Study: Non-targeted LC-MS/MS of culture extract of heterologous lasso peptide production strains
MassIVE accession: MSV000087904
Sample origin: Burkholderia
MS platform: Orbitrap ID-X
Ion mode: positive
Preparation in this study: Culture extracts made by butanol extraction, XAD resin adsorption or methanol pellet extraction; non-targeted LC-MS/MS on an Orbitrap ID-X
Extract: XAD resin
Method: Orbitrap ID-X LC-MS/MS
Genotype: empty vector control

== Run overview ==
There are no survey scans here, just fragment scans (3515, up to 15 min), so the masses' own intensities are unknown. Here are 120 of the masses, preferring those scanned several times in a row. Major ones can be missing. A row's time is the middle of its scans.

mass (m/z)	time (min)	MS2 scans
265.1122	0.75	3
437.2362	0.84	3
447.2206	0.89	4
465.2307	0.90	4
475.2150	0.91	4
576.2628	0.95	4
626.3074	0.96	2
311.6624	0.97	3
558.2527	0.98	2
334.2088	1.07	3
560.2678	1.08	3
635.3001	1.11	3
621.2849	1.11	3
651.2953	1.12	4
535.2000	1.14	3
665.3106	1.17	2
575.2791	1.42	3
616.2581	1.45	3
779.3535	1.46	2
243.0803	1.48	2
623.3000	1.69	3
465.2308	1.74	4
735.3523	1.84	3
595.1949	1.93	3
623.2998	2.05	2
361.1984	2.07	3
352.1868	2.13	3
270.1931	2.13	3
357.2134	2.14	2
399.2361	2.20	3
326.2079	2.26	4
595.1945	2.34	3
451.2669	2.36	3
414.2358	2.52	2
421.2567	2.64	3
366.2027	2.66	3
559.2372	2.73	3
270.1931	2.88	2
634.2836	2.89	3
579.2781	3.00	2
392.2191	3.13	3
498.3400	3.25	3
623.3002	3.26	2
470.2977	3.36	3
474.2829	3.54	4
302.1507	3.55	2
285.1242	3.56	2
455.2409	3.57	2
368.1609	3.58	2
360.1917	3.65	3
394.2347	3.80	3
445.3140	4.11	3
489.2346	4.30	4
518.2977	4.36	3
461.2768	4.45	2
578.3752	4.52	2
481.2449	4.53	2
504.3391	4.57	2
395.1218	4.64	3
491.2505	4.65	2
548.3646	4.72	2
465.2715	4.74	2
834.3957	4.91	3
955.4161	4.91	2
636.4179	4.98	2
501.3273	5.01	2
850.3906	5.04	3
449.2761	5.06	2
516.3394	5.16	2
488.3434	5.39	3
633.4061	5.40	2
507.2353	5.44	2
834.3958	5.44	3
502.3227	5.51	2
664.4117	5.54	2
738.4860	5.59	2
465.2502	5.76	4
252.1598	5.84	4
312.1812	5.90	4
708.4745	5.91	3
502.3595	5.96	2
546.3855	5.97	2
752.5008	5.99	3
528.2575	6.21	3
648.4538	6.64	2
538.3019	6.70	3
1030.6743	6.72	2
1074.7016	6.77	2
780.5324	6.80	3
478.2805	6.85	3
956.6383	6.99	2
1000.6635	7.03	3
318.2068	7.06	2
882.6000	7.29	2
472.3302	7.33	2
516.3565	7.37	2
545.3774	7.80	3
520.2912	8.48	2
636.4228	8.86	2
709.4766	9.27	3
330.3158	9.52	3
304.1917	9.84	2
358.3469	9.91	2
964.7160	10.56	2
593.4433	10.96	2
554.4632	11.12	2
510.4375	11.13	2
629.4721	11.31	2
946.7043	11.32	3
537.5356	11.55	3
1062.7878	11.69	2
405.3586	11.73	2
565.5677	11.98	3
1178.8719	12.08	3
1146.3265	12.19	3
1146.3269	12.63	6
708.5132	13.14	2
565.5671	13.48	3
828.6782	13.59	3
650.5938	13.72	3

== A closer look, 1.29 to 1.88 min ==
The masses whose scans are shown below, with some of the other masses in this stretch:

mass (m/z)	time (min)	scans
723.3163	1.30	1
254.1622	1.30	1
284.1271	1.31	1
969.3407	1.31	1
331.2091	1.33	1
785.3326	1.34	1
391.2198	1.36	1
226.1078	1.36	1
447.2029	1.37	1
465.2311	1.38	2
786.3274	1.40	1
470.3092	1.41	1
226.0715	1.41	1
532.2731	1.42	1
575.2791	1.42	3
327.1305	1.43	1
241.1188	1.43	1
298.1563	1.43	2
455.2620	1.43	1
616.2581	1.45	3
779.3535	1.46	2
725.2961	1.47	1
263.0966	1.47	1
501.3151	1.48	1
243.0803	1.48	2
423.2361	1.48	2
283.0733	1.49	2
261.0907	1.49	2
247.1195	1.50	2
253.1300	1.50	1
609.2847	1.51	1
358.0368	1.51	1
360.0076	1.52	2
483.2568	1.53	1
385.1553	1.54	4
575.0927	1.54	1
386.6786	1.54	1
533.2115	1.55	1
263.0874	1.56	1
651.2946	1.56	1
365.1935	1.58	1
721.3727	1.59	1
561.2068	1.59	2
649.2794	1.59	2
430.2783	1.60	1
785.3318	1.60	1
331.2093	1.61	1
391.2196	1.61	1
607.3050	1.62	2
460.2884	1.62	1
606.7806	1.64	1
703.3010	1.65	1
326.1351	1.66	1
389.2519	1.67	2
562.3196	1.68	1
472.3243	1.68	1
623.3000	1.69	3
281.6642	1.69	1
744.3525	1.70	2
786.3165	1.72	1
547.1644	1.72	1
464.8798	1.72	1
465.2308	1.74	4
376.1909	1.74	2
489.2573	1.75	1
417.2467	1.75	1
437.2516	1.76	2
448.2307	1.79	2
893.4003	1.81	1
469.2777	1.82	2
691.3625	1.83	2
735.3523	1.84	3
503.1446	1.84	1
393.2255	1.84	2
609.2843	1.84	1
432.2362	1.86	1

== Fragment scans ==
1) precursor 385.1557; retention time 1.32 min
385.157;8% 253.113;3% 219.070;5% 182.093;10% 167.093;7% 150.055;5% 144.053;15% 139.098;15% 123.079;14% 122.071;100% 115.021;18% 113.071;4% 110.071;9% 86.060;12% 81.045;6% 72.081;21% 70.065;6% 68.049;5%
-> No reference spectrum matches. Formula: undetermined. Small ions: 139.098 C6H11N4+, 122.071 C6H8N3+, 110.071 C5H8N3+, 86.060 C4H8NO+, 81.045 C4H5N2+, 72.081 C4H10N+, 70.065 C4H8N+.

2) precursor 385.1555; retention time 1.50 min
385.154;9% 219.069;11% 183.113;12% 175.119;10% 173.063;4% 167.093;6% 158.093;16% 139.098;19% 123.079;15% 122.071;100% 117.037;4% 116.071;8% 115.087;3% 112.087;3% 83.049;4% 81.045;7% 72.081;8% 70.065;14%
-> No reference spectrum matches. Formula candidates: C16H25N4O5S+, score 0.23. Small ions: 167.093 C7H11N4O+, 158.093 C6H12N3O2+, 139.098 C6H11N4+, 122.071 C6H8N3+, 116.071 C5H10NO2+, 81.045 C4H5N2+, 72.081 C4H10N+, 70.065 C4H8N+.

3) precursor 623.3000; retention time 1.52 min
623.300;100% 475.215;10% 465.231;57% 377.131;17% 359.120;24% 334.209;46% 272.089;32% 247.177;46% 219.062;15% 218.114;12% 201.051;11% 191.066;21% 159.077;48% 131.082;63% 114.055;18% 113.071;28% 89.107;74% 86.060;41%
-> C23H43N8O12+; most likely C23H42N8O12 as [M+H]+. No structure assigned. Estimated probability 0.99. Class: Carboxylic acids and derivatives.
Peaks: 623.300: precursor; 475.215: C18H31N6O9+; 465.231: C17H33N6O9+; 377.131: C13H21N4O9+; 359.120: C13H19N4O8+; 334.209: C13H28N5O5+; 247.177: C10H23N4O3+; 219.062: C7H11N2O6+; 201.051: C7H9N2O5+; 191.066: C6H11N2O5+; 159.077: C6H11N2O3+; 131.082: C5H11N2O2+; 114.055: C5H8NO2+; 113.071: C5H9N2O+; 89.107: C4H13N2+; 86.060: C4H8NO+
Ranked candidates for C23H42N8O12 [M+H]+: 0.18 Malleobactin X, NCCCCNC(=O)C(CCCN(O)C=O)NC(=O)C(CO)NC(=O)C(NC(=O)C(N)CCCN(O)C=O)C(O)C(=O)O; 0.15 Malleobactin B, NCCCCNC(=O)C(CCCN(O)C=O)NC(=O)C(CO)NC(=O)C(NC(=O)C(CCCNO)NC=O)C(O)C(=O)O; 0.67 something else

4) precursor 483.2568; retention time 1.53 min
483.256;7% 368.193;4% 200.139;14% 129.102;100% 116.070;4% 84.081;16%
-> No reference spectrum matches. Formula candidates: C21H35N6O7+, score 0.45. Small ions: 129.102 C6H13N2O+, 84.081 C5H10N+.

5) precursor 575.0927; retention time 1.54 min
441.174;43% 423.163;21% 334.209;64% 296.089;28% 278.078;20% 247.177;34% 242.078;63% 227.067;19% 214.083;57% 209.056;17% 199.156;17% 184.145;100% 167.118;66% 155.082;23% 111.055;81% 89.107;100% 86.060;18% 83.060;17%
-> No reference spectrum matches. Formula: undetermined. Small ions: 167.118 C9H15N2O+, 155.082 C7H11N2O2+, 111.055 C5H7N2O+, 89.107 C4H13N2+, 86.060 C4H8NO+, 83.060 C4H7N2+.

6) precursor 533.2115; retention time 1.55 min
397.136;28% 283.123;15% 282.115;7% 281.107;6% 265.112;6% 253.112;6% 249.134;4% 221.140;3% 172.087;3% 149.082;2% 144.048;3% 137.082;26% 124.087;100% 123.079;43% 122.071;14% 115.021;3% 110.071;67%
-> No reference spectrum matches. Formula candidates: C22H37N4O7S2+, score 0.09. Small ions: 137.082 C6H9N4+, 124.087 C6H10N3+, 122.071 C6H8N3+, 110.071 C5H8N3+.

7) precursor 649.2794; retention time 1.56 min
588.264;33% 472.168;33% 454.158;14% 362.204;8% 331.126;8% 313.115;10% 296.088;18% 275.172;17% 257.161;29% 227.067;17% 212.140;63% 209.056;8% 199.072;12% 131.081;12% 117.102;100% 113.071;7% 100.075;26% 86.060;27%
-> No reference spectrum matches. Formula: undetermined. Small ions: 131.081 C5H11N2O2+, 117.102 C5H13N2O+, 113.071 C5H9N2O+, 100.075 C5H10NO+, 86.060 C4H8NO+.

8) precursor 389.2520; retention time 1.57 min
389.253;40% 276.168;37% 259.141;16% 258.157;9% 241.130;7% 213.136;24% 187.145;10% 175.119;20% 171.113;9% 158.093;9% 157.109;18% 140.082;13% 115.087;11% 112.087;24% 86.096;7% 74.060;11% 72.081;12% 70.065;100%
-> C16H33N6O5+; most likely C16H32N6O5 as [M+H]+. No structure assigned. Estimated probability 0.96. Class: Polypeptides.
Peaks: 389.253: precursor; 259.141: C10H19N4O4+; 258.157: C10H20N5O3+; 241.130: C10H17N4O3+; 213.136: C9H17N4O2+; 187.145: C9H19N2O2+; 175.119: C6H15N4O2+; 171.113: C8H15N2O2+; 158.093: C6H12N3O2+; 157.109: C6H13N4O+; 140.082: C6H10N3O+; 115.087: C5H11N2O+; 112.087: C5H10N3+; 86.096: C5H12N+; 74.060: C3H8NO+; 72.081: C4H10N+; 70.065: C4H8N+

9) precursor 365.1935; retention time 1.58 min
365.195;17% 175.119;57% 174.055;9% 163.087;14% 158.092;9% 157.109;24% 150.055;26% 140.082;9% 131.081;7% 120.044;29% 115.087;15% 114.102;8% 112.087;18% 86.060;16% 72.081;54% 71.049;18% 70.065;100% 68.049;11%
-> Tentative composition C16H25N6O4+. Estimated probability 0.58. Class: Carboxylic acids and derivatives.
Peaks: 365.195: precursor; 175.119: C6H15N4O2+; 174.055: C10H8NO2+; 163.087: C9H11N2O+; 158.092: C6H12N3O2+; 157.109: C6H13N4O+; 150.055: C8H8NO2+; 140.082: C6H10N3O+; 131.081: C5H11N2O2+; 120.044: C7H6NO+; 115.087: C5H11N2O+; 114.102: C5H12N3+; 112.087: C5H10N3+; 86.060: C4H8NO+; 72.081: C4H10N+; 71.049: C4H7O+; 70.065: C4H8N+; 68.049: C4H6N+

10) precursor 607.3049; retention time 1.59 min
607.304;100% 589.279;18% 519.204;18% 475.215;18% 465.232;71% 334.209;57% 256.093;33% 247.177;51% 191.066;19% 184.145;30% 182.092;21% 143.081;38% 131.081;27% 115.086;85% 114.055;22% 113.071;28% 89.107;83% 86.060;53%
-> C23H43N8O11+; most likely C23H42N8O11 as [M+H]+. No structure assigned. Estimated probability 0.98. Class: Carboxylic acids and derivatives.
Peaks: 607.304: precursor; 519.204: C19H31N6O11+ (C4H12N2 lost); 475.215: C18H31N6O9+; 334.209: C13H28N5O5+; 247.177: C10H23N4O3+; 191.066: C6H11N2O5+; 184.145: C9H18N3O+; 182.092: C8H12N3O2+; 143.081: C6H11N2O2+; 131.081: C5H11N2O2+; 115.086: C5H11N2O+; 114.055: C5H8NO2+; 113.071: C5H9N2O+; 89.107: C4H13N2+; 86.060: C4H8NO+
Ranked candidates for C23H42N8O11 [M+H]+: 0.13 NCCCCNC(=O)C(CCCN(O)C=O)NC(=O)C(CO)NC(=O)C(NC(=O)C(CCCN)NC=O)C(O)C(=O)O (in silico); 0.87 something else

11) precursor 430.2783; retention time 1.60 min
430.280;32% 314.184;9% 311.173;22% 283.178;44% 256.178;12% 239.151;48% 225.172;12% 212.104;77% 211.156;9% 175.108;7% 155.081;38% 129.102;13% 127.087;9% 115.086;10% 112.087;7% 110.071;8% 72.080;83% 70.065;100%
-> Composition C18H36N7O5+; not identified further. This ion alone may not settle the call. Estimated probability 0.95.
Peaks: 430.280: precursor; 256.178: C11H22N5O2+; 239.151: C11H19N4O2+; 225.172: C11H21N4O+; 212.104: C9H14N3O3+; 211.156: C10H19N4O+; 175.108: C7H15N2O3+; 155.081: C7H11N2O2+; 129.102: C6H13N2O+; 127.087: C6H11N2O+; 115.086: C5H11N2O+; 112.087: C5H10N3+; 110.071: C5H8N3+; 72.080: C4H10N+; 70.065: C4H8N+

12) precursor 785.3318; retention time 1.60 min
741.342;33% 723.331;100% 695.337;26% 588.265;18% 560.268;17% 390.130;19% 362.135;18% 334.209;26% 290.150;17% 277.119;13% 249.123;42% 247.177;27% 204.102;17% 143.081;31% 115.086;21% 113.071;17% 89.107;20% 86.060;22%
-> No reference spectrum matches. Formula: undetermined. Neutral losses: CO2 to 741.342. Small ions: 143.081 C6H11N2O2+, 115.086 C5H11N2O+, 113.071 C5H9N2O+, 89.107 C4H13N2+, 86.060 C4H8NO+.

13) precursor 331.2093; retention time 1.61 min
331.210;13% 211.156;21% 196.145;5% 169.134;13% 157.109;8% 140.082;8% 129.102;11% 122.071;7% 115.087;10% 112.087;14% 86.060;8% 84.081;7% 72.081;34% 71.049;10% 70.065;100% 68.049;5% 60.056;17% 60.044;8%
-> C13H27N6O4+; most likely C13H26N6O4 as [M+H]+. No structure assigned. Estimated probability 0.94. Class: Carboxylic acids and derivatives.
Peaks: 331.210: precursor; 211.156: C10H19N4O+; 196.145: C10H18N3O+; 169.134: C9H17N2O+; 157.109: C6H13N4O+; 140.082: C6H10N3O+; 129.102: C6H13N2O+; 122.071: C6H8N3+; 115.087: C5H11N2O+; 112.087: C5H10N3+; 86.060: C4H8NO+; 84.081: C5H10N+; 72.081: C4H10N+; 71.049: C4H7O+; 70.065: C4H8N+; 68.049: C4H6N+; 60.044: C2H6NO+
Ranked candidates for C13H26N6O4 [M+H]+: 0.46 Arg-Val-Gly, CC(C)C(NC(=O)C(N)CCCN=C(N)N)C(=O)NCC(=O)O; 0.54 something else

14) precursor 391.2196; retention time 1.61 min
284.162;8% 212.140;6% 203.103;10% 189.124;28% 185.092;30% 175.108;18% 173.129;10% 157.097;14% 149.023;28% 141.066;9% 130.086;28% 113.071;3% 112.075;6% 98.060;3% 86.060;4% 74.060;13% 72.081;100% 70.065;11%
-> Tentative composition C16H31N4O7+. This ion alone may not settle the call. Estimated probability 0.54.
Peaks: 212.140: C10H18N3O2+; 203.103: C8H15N2O4+; 189.124: C8H17N2O3+; 185.092: C8H13N2O3+; 175.108: C7H15N2O3+; 173.129: C8H17N2O2+; 157.097: C7H13N2O2+; 149.023: C8H5O3+; 141.066: C6H9N2O2+; 130.086: C6H12NO2+; 112.075: C6H10NO+; 74.060: C3H8NO+; 72.081: C4H10N+; 70.065: C4H8N+

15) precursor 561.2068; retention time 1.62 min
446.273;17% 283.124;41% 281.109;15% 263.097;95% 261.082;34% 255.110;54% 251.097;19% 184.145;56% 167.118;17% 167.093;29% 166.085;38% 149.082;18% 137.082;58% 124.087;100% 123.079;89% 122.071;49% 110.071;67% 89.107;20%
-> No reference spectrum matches. Formula: undetermined. Small ions: 167.118 C9H15N2O+, 149.082 C7H9N4+, 137.082 C6H9N4+, 124.087 C6H10N3+, 122.071 C6H8N3+, 110.071 C5H8N3+, 89.107 C4H13N2+.

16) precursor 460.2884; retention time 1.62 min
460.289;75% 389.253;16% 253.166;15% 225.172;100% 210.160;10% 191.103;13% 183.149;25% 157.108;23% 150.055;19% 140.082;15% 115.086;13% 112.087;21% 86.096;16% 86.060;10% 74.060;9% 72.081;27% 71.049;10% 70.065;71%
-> Tentative composition C19H38N7O6+. Estimated probability 0.51.
Peaks: 460.289: precursor; 253.166: C12H21N4O2+; 225.172: C11H21N4O+; 210.160: C11H20N3O+; 191.103: C7H15N2O4+; 183.149: C10H19N2O+; 157.108: C6H13N4O+; 150.055: C8H8NO2+; 140.082: C6H10N3O+; 115.086: C5H11N2O+; 112.087: C5H10N3+; 86.096: C5H12N+; 86.060: C4H8NO+; 74.060: C3H8NO+; 72.081: C4H10N+; 71.049: C4H7O+; 70.065: C4H8N+

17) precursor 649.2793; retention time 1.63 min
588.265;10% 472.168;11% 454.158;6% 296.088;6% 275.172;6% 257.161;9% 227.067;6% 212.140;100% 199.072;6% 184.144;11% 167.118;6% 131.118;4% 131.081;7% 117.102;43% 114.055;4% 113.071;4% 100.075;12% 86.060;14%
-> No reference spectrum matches. Formula candidates: C24H41N8O13+, score 0.12. Small ions: 131.081 C5H11N2O2+, 117.102 C5H13N2O+, 100.075 C5H10NO+, 86.060 C4H8NO+.

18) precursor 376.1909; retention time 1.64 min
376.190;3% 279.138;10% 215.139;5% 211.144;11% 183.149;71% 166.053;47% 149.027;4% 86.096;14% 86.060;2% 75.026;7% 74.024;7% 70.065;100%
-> C16H30N3O5S+; most likely C16H29N3O5S as [M+H]+. No structure assigned. Estimated probability 0.99.
Peaks: 376.190: precursor; 279.138: C11H23N2O4S+ (C5H7NO lost); 215.139: C10H19N2O3+; 211.144: C11H19N2O2+; 183.149: C10H19N2O+; 166.053: C5H12NO3S+; 86.096: C5H12N+; 75.026: C3H7S+; 74.024: C2H4NO2+; 70.065: C4H8N+
Ranked candidates for C16H29N3O5S [M+H]+: 0.09 CCC(C)C(NC(=O)C1CCCN1)C(=O)NC(CCS(C)=O)C(=O)O (in silico); 0.04 CC(C)CC(NC(=O)C1CCCN1)C(=O)NC(CCS(C)=O)C(=O)O (in silico); 0.87 something else

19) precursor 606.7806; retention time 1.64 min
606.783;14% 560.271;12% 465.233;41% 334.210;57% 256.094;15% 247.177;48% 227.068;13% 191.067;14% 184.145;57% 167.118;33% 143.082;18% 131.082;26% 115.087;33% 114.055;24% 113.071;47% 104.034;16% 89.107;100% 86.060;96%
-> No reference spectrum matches. Formula: undetermined. Small ions: 167.118 C9H15N2O+, 143.082 C6H11N2O2+, 131.082 C5H11N2O2+, 115.087 C5H11N2O+, 114.055 C5H8NO2+, 113.071 C5H9N2O+, 104.034 C3H6NO3+, 89.107 C4H13N2+, 86.060 C4H8NO+.

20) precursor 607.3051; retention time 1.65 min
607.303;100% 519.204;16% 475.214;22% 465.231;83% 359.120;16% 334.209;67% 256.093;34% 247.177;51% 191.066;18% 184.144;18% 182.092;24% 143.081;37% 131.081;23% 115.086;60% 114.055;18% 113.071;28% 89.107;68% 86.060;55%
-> C23H43N8O11+; most likely C23H42N8O11 as [M+H]+. No structure assigned. Estimated probability 0.99. Class: Carboxylic acids and derivatives.
Peaks: 607.303: precursor; 519.204: C19H31N6O11+ (C4H12N2 lost); 475.214: C18H31N6O9+; 465.231: C17H33N6O9+; 359.120: C13H19N4O8+; 334.209: C13H28N5O5+; 256.093: C10H14N3O5+; 247.177: C10H23N4O3+; 191.066: C6H11N2O5+; 184.144: C9H18N3O+; 182.092: C8H12N3O2+; 143.081: C6H11N2O2+; 131.081: C5H11N2O2+; 115.086: C5H11N2O+; 114.055: C5H8NO2+; 113.071: C5H9N2O+; 89.107: C4H13N2+; 86.060: C4H8NO+
Ranked candidates for C23H42N8O11 [M+H]+: 0.13 NCCCCNC(=O)C(CCCN(O)C=O)NC(=O)C(CO)NC(=O)C(NC(=O)C(CCCN)NC=O)C(O)C(=O)O (in silico); 0.87 something else

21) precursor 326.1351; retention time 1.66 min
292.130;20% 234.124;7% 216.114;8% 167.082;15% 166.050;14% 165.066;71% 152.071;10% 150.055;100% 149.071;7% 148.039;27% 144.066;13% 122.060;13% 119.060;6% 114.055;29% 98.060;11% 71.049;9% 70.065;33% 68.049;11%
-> C14H20N3O6+; most likely C14H19N3O6 as [M+H]+. No structure assigned. Estimated probability 0.94.
Peaks: 234.124: C12H16N3O2+ (C2H4O4 lost); 216.114: C12H14N3O+; 167.082: C8H11N2O2+; 166.050: C8H8NO3+; 165.066: C8H9N2O2+; 152.071: C8H10NO2+; 150.055: C8H8NO2+; 149.071: C8H9N2O+; 148.039: C8H6NO2+; 144.066: C6H10NO3+; 122.060: C7H8NO+; 119.060: C7H7N2+; 114.055: C5H8NO2+; 98.060: C5H8NO+; 71.049: C4H7O+; 70.065: C4H8N+; 68.049: C4H6N+

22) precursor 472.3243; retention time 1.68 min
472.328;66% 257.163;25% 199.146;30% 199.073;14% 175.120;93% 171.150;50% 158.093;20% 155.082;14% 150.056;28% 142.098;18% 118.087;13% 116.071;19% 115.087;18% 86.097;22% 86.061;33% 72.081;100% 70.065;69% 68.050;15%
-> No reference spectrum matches. Formula: undetermined. Small ions: 118.087 C5H12NO2+, 86.097 C5H12N+, 86.061 C4H8NO+, 72.081 C4H10N+, 70.065 C4H8N+, 68.050 C4H6N+.

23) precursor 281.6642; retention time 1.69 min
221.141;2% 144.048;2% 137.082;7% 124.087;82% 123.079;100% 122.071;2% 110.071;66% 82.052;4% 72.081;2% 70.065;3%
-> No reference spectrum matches. Formula: undetermined.

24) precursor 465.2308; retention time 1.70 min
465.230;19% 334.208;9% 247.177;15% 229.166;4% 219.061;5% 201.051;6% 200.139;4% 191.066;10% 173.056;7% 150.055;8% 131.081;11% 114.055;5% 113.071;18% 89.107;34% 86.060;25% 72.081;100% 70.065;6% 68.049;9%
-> C17H33N6O9+; most likely C17H32N6O9 as [M+H]+. No structure assigned. Estimated probability 0.96. Class: Carboxylic acids and derivatives.
Peaks: 465.230: precursor; 334.208: C13H28N5O5+; 247.177: C10H23N4O3+; 229.166: C10H21N4O2+; 219.061: C7H11N2O6+; 201.051: C7H9N2O5+; 191.066: C6H11N2O5+; 173.056: C6H9N2O4+; 150.055: C8H8NO2+; 131.081: C5H11N2O2+; 114.055: C5H8NO2+; 113.071: C5H9N2O+; 89.107: C4H13N2+; 86.060: C4H8NO+; 72.081: C4H10N+; 70.065: C4H8N+; 68.049: C4H6N+
Ranked candidates for C17H32N6O9 [M+H]+: 0.17 NCCCCNC(=O)C(CCCN(O)C=O)NC(=O)C(CO)NC(=O)C(N)C(O)C(=O)O (in silico); 0.83 something else

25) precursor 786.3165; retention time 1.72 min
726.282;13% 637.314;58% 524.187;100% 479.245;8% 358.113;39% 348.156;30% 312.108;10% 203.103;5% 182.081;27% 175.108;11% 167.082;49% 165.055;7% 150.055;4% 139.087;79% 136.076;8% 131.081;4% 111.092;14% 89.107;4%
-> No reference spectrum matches. Formula: undetermined. Small ions: 167.082 C8H11N2O2+, 139.087 C7H11N2O+, 136.076 C8H10NO+, 111.092 C6H11N2+.

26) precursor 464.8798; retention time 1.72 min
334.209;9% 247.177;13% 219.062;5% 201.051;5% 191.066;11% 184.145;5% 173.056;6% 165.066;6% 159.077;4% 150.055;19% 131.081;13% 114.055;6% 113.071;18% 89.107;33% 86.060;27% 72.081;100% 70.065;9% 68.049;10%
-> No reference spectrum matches. Formula: undetermined. Small ions: 173.056 C6H9N2O4+, 131.081 C5H11N2O2+, 114.055 C5H8NO2+, 113.071 C5H9N2O+, 89.107 C4H13N2+, 86.060 C4H8NO+, 72.081 C4H10N+, 70.065 C4H8N+, 68.049 C4H6N+.

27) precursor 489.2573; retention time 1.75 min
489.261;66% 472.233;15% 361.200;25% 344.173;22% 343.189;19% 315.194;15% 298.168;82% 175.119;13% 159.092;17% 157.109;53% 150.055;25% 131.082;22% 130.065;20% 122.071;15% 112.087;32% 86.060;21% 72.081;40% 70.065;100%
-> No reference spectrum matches. Formula candidates: C21H37N4O9+, score 0.32. Small ions: 159.092 C10H11N2+, 157.109 C6H13N4O+, 131.082 C5H11N2O2+, 130.065 C9H8N+, 122.071 C6H8N3+, 112.087 C5H10N3+, 86.060 C4H8NO+, 72.081 C4H10N+, 70.065 C4H8N+.

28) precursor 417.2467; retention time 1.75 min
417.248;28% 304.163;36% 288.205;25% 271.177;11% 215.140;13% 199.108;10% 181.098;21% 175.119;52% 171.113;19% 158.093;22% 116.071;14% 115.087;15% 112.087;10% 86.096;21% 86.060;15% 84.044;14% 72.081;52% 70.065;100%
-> C17H33N6O6+; most likely C17H32N6O6 as [M+H]+. No structure assigned. Estimated probability 0.93. Class: Polypeptides.
Peaks: 417.248: precursor; 271.177: C12H23N4O3+; 215.140: C10H19N2O3+; 199.108: C9H15N2O3+; 181.098: C9H13N2O2+; 175.119: C6H15N4O2+; 171.113: C8H15N2O2+; 158.093: C6H12N3O2+; 116.071: C5H10NO2+; 115.087: C5H11N2O+; 112.087: C5H10N3+; 86.096: C5H12N+; 86.060: C4H8NO+; 84.044: C4H6NO+; 72.081: C4H10N+; 70.065: C4H8N+

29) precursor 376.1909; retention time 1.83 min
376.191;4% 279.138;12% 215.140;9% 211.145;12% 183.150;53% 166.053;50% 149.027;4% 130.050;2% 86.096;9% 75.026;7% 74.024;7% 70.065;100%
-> C16H30N3O5S+; most likely C16H29N3O5S as [M+H]+. No structure assigned. Estimated probability 0.99.
Peaks: 376.191: precursor; 279.138: C11H23N2O4S+ (C5H7NO lost); 215.140: C10H19N2O3+; 211.145: C11H19N2O2+; 183.150: C10H19N2O+; 166.053: C5H12NO3S+; 86.096: C5H12N+; 75.026: C3H7S+; 74.024: C2H4NO2+; 70.065: C4H8N+
Ranked candidates for C16H29N3O5S [M+H]+: 0.09 CCC(C)C(NC(=O)C1CCCN1)C(=O)NC(CCS(C)=O)C(=O)O (in silico); 0.04 CC(C)CC(NC(=O)C1CCCN1)C(=O)NC(CCS(C)=O)C(=O)O (in silico); 0.87 something else

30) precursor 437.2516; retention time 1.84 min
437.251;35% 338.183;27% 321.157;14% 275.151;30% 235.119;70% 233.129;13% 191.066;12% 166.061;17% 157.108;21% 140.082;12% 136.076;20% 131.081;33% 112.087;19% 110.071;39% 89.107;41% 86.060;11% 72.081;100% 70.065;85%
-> Tentative composition C20H33N6O5+. Estimated probability 0.81.
Peaks: 437.251: precursor; 338.183: C15H24N5O4+ (C5H9NO lost); 321.157: C15H21N4O4+; 275.151: C14H19N4O2+; 235.119: C11H15N4O2+; 233.129: C13H17N2O2+; 191.066: C6H11N2O5+; 166.061: C7H8N3O2+; 157.108: C6H13N4O+; 140.082: C6H10N3O+; 136.076: C8H10NO+; 131.081: C5H11N2O2+; 112.087: C5H10N3+; 110.071: C5H8N3+; 89.107: C4H13N2+; 86.060: C4H8NO+; 72.081: C4H10N+; 70.065: C4H8N+
Ranked candidates for C20H32N6O5 [M+H]+: 0.09 Val-Arg-Tyr, CC(C)C(N)C(=O)NC(CCCN=C(N)N)C(=O)NC(Cc1ccc(O)cc1)C(=O)O; 0.05 Val-Tyr-Arg, CC(C)C(N)C(=O)NC(Cc1ccc(O)cc1)C(=O)NC(CCCN=C(N)N)C(=O)O; 0.86 something else

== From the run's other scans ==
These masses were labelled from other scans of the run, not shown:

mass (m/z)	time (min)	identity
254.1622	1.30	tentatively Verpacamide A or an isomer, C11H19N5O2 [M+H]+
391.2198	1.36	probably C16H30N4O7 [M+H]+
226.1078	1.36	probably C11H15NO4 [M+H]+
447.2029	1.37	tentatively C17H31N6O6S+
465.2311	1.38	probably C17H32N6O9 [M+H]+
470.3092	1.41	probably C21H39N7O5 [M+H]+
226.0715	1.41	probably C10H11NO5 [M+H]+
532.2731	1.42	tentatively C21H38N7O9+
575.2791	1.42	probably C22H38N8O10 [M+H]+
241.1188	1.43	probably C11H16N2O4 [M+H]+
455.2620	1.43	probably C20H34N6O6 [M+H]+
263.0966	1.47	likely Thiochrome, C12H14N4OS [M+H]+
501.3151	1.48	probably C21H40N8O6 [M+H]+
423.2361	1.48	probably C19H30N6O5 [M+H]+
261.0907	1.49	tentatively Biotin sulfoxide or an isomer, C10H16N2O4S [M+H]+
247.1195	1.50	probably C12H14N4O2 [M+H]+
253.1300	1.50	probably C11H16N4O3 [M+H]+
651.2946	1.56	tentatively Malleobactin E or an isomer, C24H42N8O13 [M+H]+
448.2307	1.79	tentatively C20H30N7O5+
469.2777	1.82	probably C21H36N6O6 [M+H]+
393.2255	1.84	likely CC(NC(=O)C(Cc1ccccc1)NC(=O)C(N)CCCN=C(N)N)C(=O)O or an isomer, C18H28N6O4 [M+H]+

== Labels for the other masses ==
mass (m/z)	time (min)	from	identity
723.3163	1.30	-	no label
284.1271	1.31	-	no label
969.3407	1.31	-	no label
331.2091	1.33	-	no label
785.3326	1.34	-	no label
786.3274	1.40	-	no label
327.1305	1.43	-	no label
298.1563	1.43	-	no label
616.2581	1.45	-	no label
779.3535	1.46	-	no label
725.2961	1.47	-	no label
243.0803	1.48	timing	probably [M+H-H2O]+ of the molecule that gives 261.0907 (tentatively Biotin sulfoxide or an isomer)
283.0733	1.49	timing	probably [M+Na]+ of the molecule that gives 261.0907 (tentatively Biotin sulfoxide or an isomer)
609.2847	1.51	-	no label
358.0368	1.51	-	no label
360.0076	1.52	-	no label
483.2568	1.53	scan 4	no label
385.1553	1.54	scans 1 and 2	no label
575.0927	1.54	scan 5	no label
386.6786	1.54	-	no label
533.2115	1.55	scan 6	no label
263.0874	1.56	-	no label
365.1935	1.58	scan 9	tentatively C16H25N6O4+
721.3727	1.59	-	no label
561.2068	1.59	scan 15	no label
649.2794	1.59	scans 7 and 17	no label
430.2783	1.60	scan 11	probably C18H36N7O5+
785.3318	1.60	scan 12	no label
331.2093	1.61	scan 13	probably C13H26N6O4 [M+H]+
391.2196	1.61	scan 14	tentatively C16H31N4O7+
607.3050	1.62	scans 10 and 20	probably C23H42N8O11 [M+H]+
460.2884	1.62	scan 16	tentatively C19H38N7O6+
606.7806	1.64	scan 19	no label
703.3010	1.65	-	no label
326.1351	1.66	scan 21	probably C14H19N3O6 [M+H]+
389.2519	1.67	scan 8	probably C16H32N6O5 [M+H]+
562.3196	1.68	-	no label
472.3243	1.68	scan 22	no label
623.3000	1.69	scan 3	probably C23H42N8O12 [M+H]+
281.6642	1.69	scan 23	no label
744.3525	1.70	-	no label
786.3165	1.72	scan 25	no label
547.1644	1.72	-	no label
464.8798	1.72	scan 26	no label
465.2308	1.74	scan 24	probably C17H32N6O9 [M+H]+
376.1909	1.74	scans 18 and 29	probably C16H29N3O5S [M+H]+
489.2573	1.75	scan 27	no label
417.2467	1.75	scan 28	probably C17H32N6O6 [M+H]+
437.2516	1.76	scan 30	tentatively C20H33N6O5+
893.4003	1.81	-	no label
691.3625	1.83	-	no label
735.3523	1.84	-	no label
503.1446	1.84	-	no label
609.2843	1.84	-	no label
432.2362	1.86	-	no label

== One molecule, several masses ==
- At 1.49 min, 3 masses probably come from one molecule, tentatively Biotin sulfoxide or an isomer (C10H16N2O4S): 261.0907 [M+H]+, 283.0733 [M+Na]+ and 243.0803 [M+H-H2O]+.